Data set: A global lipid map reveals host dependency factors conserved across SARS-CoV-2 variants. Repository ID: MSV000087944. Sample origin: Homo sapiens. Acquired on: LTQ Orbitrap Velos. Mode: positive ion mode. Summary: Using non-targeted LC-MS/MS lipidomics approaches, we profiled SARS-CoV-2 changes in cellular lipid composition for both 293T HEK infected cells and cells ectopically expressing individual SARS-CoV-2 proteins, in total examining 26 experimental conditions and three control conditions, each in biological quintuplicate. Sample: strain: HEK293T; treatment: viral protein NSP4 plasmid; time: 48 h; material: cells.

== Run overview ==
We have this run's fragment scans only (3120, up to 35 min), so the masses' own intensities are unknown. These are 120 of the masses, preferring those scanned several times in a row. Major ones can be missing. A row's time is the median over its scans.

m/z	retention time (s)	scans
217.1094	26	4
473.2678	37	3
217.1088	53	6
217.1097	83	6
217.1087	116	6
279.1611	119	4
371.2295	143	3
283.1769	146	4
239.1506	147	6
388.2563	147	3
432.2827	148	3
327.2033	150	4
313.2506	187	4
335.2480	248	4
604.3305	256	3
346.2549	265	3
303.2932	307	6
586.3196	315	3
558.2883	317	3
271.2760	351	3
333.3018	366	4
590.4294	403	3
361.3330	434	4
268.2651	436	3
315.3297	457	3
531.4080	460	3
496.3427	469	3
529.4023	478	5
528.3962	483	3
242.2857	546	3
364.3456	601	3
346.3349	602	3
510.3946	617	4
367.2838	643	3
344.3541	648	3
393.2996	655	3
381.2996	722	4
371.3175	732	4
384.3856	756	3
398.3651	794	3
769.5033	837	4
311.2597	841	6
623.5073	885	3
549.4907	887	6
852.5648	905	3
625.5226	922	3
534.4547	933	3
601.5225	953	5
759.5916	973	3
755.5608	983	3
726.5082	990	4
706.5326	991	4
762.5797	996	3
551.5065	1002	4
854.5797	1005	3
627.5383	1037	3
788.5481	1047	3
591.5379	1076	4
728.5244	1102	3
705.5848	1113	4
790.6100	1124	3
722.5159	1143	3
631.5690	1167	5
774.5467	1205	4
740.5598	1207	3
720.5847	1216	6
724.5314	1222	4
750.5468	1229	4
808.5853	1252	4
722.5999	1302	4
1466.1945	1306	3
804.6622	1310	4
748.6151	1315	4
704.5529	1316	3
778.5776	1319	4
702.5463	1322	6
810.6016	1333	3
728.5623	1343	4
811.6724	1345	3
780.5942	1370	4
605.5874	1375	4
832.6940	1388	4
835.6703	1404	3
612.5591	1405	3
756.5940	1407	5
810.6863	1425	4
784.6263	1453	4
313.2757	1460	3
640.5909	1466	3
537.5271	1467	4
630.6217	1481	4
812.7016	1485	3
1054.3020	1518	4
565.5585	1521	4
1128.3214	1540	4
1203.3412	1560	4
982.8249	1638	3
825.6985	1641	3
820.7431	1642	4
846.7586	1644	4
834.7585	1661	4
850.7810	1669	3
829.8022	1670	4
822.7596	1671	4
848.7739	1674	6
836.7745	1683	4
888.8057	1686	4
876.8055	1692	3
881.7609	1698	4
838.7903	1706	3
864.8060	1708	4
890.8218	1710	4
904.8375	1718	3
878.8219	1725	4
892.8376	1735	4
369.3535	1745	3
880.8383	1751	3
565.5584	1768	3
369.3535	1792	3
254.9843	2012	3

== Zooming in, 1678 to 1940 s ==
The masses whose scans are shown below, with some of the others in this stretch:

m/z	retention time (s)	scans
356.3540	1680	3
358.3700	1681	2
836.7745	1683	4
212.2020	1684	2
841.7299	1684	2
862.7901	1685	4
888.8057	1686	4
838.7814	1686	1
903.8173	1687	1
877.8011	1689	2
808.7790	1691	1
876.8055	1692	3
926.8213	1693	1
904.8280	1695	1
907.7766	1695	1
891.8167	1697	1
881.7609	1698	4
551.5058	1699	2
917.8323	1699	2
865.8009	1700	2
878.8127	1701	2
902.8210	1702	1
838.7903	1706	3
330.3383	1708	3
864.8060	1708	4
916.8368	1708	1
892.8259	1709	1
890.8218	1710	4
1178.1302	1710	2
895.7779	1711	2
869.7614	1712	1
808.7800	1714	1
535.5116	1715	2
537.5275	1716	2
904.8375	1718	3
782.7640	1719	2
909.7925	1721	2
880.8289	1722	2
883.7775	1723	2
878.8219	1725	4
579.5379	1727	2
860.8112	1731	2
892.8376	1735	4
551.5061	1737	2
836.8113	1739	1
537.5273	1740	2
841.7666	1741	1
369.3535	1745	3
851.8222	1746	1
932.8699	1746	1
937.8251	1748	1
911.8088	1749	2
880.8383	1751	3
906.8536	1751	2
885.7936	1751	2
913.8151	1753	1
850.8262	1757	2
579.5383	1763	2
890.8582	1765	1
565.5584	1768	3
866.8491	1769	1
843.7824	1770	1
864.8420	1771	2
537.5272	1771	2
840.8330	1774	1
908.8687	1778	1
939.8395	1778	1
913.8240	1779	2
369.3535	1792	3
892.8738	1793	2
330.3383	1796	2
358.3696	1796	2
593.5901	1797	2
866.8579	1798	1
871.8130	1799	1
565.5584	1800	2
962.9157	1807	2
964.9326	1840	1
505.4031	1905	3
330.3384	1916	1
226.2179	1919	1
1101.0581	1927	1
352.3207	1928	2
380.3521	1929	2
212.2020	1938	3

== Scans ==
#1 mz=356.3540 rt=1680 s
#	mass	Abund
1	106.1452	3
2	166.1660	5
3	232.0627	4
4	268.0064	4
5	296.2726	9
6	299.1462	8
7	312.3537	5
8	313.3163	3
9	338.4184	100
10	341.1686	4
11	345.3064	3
Tentative composition C22H46NO2+. Some main peaks are unassigned, so the spectrum may be mixed.

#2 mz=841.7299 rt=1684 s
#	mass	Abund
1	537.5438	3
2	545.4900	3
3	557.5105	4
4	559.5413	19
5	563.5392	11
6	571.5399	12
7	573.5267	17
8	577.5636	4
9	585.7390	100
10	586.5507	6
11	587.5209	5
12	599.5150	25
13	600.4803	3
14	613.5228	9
The ion is C52H98NaO6+. A better scan would help confirm this. Some main peaks are unassigned, so the spectrum may be mixed.

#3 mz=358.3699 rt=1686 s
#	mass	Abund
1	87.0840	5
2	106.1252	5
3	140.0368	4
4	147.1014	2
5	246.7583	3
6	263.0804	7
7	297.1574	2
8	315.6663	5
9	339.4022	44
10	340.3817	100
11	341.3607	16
Tentative composition C22H48NO2+.

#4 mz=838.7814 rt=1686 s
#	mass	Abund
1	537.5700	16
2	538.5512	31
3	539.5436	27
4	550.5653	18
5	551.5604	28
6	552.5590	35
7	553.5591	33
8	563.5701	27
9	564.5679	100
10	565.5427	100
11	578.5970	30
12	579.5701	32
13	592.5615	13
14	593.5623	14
Tentative composition C52H102NO6+. The selected precursor is its M+2 isotope peak.

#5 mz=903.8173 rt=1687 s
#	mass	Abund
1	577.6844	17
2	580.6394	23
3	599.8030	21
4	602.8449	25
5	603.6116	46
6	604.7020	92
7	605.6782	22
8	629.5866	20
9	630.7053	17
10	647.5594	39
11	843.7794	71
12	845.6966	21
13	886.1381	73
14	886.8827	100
Tentative composition C56H107N2O6+. Another ion of the same compound would help confirm this.

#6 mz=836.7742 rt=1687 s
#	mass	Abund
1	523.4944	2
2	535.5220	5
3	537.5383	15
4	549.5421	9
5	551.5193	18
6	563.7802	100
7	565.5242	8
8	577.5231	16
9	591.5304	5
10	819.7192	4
The ion is C52H102NO6+. A better scan would help confirm this. Some main peaks are unassigned, so the spectrum may be mixed.

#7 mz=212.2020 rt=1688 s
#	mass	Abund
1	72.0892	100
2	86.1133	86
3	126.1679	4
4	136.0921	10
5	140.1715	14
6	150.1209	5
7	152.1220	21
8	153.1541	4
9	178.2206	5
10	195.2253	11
Tentative composition C13H26NO+. Some main peaks are unassigned, so the spectrum may be mixed.

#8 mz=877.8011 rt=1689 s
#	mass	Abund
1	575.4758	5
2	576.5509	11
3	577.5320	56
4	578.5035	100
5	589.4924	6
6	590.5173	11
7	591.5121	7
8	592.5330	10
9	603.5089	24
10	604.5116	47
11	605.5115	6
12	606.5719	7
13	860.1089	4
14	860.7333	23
Tentative composition C54H105N2O6+. Another ion of the same compound would help confirm this. Confidence 0.71.
Annotated peaks: 604.5116 = C38H68O5+•; 592.5330 = C37H70NO4+; 591.5121 = C36H67N2O4+; 590.5173 = C37H68NO4+; 578.5035 = C35H66N2O4+•; 577.5320 = C36H69N2O3+

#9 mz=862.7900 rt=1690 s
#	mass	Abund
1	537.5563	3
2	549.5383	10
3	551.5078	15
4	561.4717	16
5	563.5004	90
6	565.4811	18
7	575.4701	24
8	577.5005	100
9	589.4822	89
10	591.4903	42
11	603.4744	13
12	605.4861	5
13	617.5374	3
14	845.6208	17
The ion is C54H104NO6+. Some main peaks are unassigned, so the spectrum may be mixed.

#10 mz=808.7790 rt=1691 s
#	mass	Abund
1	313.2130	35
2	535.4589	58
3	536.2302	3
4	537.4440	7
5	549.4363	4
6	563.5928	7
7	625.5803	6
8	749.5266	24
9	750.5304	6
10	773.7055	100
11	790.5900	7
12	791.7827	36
Tentative composition C51H102NO5+. Some main peaks are unassigned, so the spectrum may be mixed.

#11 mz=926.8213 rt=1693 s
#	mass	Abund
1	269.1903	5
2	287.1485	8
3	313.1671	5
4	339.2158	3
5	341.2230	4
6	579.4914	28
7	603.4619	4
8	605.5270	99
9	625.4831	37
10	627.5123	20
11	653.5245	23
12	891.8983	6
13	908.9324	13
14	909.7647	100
Tentative composition C59H108NO6+. Some main peaks are unassigned, so the spectrum may be mixed.

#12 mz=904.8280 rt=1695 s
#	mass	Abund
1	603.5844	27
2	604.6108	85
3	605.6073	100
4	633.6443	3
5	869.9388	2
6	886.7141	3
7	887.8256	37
The ion is C57H108NO6+. The selected precursor is its M+2 isotope peak.

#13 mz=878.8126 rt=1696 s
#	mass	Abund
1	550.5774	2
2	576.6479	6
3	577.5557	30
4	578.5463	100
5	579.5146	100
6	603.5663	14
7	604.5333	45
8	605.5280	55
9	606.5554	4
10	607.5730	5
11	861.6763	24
Tentative composition C55H106NO6+. The selected precursor is its M+2 isotope peak.

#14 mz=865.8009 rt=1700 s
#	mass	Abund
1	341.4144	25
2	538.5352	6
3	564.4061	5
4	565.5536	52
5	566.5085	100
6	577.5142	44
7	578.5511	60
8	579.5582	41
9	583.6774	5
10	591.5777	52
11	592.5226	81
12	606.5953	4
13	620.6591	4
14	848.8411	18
Tentative composition C53H105N2O6+. A better scan would help confirm this.

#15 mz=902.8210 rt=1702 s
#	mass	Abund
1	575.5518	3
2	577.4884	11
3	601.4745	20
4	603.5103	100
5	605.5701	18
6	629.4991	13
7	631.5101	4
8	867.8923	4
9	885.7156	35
The ion is C57H108NO6+. A better scan would help confirm this. Some main peaks are unassigned, so the spectrum may be mixed.

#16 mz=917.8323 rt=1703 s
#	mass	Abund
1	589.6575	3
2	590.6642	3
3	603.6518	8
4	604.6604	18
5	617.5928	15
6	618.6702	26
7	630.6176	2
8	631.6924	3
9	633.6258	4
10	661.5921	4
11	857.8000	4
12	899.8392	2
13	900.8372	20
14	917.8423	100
Tentative composition C57H109N2O6+. Another ion of the same compound would help confirm this.

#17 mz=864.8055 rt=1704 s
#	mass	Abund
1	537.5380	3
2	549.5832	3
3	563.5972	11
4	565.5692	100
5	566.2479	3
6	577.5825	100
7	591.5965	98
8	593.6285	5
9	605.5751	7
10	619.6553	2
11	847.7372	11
Tentative composition C54H106NO6+. A better scan would help confirm this.

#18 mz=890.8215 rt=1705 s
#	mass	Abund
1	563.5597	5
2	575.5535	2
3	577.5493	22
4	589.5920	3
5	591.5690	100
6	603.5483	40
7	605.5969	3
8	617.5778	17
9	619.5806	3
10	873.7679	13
Tentative composition C56H108NO6+.

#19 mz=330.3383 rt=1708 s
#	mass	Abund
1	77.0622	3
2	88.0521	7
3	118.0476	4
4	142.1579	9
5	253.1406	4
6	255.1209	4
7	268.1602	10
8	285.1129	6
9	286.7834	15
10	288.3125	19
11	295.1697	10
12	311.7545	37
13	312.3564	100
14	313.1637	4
The ion is C20H44NO2+. Some main peaks are unassigned, so the spectrum may be mixed.

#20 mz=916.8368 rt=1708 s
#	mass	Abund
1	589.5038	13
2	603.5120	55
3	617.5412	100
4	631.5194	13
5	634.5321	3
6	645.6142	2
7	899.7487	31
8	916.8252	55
The ion is C58H110NO6+. Confidence 0.98. Likely class: Glycerolipids. A better scan would help confirm this.
Annotated peaks: 631.5194 = C39H69NO5+•; 617.5412 = C39H71NO4+•

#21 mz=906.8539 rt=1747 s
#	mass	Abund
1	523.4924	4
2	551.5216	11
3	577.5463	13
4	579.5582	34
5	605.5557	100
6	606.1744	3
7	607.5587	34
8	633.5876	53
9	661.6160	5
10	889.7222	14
The ion is C57H112NO6+. Confidence 1.00. Likely class: Glycerolipids.
Annotated peaks: 661.6160 = C43H81O4+; 605.5557 = C39H73O4+

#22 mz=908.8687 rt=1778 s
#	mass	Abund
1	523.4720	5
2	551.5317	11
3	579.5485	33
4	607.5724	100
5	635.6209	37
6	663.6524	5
triacylglycerol; TG 54:0; C57H110O6; [M+NH4]+.

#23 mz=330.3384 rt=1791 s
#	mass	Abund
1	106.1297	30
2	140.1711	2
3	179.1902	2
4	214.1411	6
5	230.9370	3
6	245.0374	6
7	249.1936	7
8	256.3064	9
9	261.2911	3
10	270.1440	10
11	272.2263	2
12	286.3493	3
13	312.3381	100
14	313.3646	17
The ion is C20H44NO2+. A better scan would help confirm this. Some main peaks are unassigned, so the spectrum may be mixed.

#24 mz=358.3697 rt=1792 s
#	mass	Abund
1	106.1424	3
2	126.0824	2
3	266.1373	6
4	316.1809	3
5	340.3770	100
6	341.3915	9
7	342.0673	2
The ion is C22H48NO2+.

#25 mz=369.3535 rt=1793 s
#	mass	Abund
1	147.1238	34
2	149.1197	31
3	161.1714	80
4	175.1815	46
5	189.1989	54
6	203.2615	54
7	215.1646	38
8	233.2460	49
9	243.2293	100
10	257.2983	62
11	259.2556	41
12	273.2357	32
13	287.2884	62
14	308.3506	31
The ion is C27H45+. A better scan would help confirm this. Some main peaks are unassigned, so the spectrum may be mixed.

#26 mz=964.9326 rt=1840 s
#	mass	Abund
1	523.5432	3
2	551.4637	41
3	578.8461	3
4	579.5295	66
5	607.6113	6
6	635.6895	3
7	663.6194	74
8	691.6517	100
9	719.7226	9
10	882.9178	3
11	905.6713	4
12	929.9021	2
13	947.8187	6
The ion is C61H122NO6+. Confidence 1.00. Likely class: Glycerolipids.

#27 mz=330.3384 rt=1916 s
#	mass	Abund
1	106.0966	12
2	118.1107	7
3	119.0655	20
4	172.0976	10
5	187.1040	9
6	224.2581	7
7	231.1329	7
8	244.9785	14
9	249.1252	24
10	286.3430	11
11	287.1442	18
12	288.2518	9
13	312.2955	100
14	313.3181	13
Tentative composition C20H44NO2+. Some main peaks are unassigned, so the spectrum may be mixed.

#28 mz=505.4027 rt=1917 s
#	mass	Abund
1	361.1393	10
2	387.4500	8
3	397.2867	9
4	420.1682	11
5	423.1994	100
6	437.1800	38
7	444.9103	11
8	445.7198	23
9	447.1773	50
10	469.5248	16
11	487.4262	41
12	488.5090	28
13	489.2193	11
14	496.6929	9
Tentative composition C30H53N2O4+. A better scan would help confirm this. Some main peaks are unassigned, so the spectrum may be mixed.

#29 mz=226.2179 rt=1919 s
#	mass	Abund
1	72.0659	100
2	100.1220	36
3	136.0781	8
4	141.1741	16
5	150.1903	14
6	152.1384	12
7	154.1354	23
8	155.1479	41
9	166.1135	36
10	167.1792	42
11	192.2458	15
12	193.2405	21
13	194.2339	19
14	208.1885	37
The ion is C14H28NO+. A better scan would help confirm this. Some main peaks are unassigned, so the spectrum may be mixed.

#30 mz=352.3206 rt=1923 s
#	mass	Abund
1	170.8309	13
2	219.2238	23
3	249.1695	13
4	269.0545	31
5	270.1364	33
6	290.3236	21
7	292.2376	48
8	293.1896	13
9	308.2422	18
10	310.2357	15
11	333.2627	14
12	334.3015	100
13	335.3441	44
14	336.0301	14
Tentative composition C20H43NNaO2+. Another ion of the same compound would help confirm this. Some main peaks are unassigned, so the spectrum may be mixed.

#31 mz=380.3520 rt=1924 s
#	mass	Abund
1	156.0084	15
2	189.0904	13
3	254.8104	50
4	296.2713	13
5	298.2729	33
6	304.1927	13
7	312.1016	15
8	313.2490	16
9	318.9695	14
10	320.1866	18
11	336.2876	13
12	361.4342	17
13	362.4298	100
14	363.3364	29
Tentative composition C22H47NNaO2+. Another ion of the same compound would help confirm this.

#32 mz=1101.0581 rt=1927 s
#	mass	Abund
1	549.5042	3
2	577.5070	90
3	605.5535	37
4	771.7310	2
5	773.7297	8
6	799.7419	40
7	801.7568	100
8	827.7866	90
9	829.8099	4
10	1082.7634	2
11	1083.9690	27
The ion is C71H138NO6+.

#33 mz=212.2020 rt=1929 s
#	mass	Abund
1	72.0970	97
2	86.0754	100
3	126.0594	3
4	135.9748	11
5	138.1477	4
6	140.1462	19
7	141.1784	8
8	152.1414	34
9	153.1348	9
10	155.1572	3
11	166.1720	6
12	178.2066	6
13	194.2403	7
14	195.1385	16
The ion is C13H26NO+. A better scan would help confirm this. Some main peaks are unassigned, so the spectrum may be mixed.

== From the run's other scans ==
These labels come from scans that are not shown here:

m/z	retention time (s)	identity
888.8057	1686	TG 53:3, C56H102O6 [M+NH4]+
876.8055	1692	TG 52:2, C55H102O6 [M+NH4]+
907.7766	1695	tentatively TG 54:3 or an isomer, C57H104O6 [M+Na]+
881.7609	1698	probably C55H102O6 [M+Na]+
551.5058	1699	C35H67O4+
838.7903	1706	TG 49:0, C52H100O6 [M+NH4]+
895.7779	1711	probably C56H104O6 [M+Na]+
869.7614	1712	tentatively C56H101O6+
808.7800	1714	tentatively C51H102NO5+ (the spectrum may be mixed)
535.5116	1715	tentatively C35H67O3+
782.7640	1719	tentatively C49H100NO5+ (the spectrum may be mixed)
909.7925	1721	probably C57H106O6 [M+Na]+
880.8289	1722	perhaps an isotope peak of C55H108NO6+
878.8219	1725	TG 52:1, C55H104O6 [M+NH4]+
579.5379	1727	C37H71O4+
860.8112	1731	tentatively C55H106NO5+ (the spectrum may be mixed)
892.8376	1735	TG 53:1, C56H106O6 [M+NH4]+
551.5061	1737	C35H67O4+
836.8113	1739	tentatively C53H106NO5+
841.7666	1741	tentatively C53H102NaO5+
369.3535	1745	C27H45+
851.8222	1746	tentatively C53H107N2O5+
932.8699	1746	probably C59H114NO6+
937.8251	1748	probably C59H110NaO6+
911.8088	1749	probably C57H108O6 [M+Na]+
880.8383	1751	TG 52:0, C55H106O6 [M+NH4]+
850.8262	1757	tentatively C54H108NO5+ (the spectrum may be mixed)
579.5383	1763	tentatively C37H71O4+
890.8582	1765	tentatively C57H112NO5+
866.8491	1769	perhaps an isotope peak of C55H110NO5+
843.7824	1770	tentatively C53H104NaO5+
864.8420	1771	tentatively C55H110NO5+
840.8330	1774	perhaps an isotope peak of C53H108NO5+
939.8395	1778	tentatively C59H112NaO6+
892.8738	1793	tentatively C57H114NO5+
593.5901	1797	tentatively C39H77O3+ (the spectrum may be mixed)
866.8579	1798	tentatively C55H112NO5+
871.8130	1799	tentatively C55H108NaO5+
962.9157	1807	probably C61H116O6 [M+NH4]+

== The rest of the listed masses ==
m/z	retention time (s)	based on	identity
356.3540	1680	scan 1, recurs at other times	tentatively C22H46NO2+ (the spectrum may be mixed) (perhaps background, or a peak's tail)
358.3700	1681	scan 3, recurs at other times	tentatively C22H48NO2+ (perhaps background, or a peak's tail)
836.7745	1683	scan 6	probably C52H102NO6+ (the spectrum may be mixed)
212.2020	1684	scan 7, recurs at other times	tentatively C13H26NO+ (the spectrum may be mixed) (perhaps background, or a peak's tail)
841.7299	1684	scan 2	probably C52H98NaO6+ (the spectrum may be mixed)
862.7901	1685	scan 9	probably C54H104NO6+ (the spectrum may be mixed)
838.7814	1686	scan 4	perhaps an isotope peak of C52H102NO6+
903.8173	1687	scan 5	tentatively C56H107N2O6+
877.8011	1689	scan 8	tentatively C54H105N2O6+
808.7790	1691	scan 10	tentatively C51H102NO5+ (the spectrum may be mixed)
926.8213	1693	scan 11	tentatively C59H108NO6+ (the spectrum may be mixed)
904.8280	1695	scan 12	perhaps an isotope peak of C57H108NO6+
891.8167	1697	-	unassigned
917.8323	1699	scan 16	tentatively C57H109N2O6+
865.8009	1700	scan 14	tentatively C53H105N2O6+
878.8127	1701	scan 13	perhaps an isotope peak of C55H106NO6+
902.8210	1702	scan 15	probably C57H108NO6+ (the spectrum may be mixed)
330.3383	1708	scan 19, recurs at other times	probably C20H44NO2+ (the spectrum may be mixed) (perhaps background, or a peak's tail)
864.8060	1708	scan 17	tentatively C54H106NO6+
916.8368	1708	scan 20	probably C58H110NO6+
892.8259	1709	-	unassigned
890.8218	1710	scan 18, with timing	probably [M+NH4]+ of the molecule that gives 895.7779 (C56H104O6)
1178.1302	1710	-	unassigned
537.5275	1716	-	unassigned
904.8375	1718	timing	probably [M+NH4]+ of the molecule that gives 909.7925 (C57H106O6)
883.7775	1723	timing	probably [M+Na]+ of the molecule that gives 878.8219 (TG 52:1)
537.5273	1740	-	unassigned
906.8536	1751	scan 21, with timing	probably [M+NH4]+ of the molecule that gives 911.8088 (C57H108O6)
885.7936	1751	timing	probably [M+Na]+ of the molecule that gives 880.8383 (TG 52:0)
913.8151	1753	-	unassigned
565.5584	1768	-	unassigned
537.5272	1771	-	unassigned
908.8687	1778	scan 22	TG 54:0, C57H110O6 [M+NH4]+
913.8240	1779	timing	probably [M+Na]+ of the molecule that gives 908.8687 (TG 54:0)
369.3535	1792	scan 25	probably C27H45+ (the spectrum may be mixed)
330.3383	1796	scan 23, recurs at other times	probably C20H44NO2+ (the spectrum may be mixed) (perhaps background, or a peak's tail)
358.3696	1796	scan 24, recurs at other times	probably C22H48NO2+ (perhaps background, or a peak's tail)
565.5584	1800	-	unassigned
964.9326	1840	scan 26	C61H122NO6+
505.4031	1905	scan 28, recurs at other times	tentatively C30H53N2O4+ (the spectrum may be mixed) (perhaps background, or a peak's tail)
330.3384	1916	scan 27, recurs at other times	tentatively C20H44NO2+ (the spectrum may be mixed) (perhaps background, or a peak's tail)
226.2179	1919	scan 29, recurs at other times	probably C14H28NO+ (the spectrum may be mixed) (perhaps background, or a peak's tail)
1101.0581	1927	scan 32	probably C71H138NO6+
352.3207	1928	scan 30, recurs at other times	tentatively C20H43NNaO2+ (the spectrum may be mixed) (perhaps background, or a peak's tail)
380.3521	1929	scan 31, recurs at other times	tentatively C22H47NNaO2+ (perhaps background, or a peak's tail)
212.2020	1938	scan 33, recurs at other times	probably C13H26NO+ (the spectrum may be mixed) (perhaps background, or a peak's tail)

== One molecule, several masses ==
- At 1711 s, 2 masses probably come from one molecule, C56H104O6: 895.7779 [M+Na]+ and 890.8218 [M+NH4]+.
- At 1721 s, 2 masses probably come from one molecule, C57H106O6: 909.7925 [M+Na]+ and 904.8375 [M+NH4]+.
- At 1725 s, 2 masses probably come from one molecule, TG 52:1 (C55H104O6): 878.8219 [M+NH4]+ and 883.7775 [M+Na]+.
- At 1749 s, 2 masses probably come from one molecule, C57H108O6: 911.8088 [M+Na]+ and 906.8536 [M+NH4]+.
- At 1751 s, 2 masses probably come from one molecule, TG 52:0 (C55H106O6): 880.8383 [M+NH4]+ and 885.7936 [M+Na]+.
- At 1778 s, 2 masses probably come from one molecule, TG 54:0 (C57H110O6): 908.8687 [M+NH4]+ and 913.8240 [M+Na]+.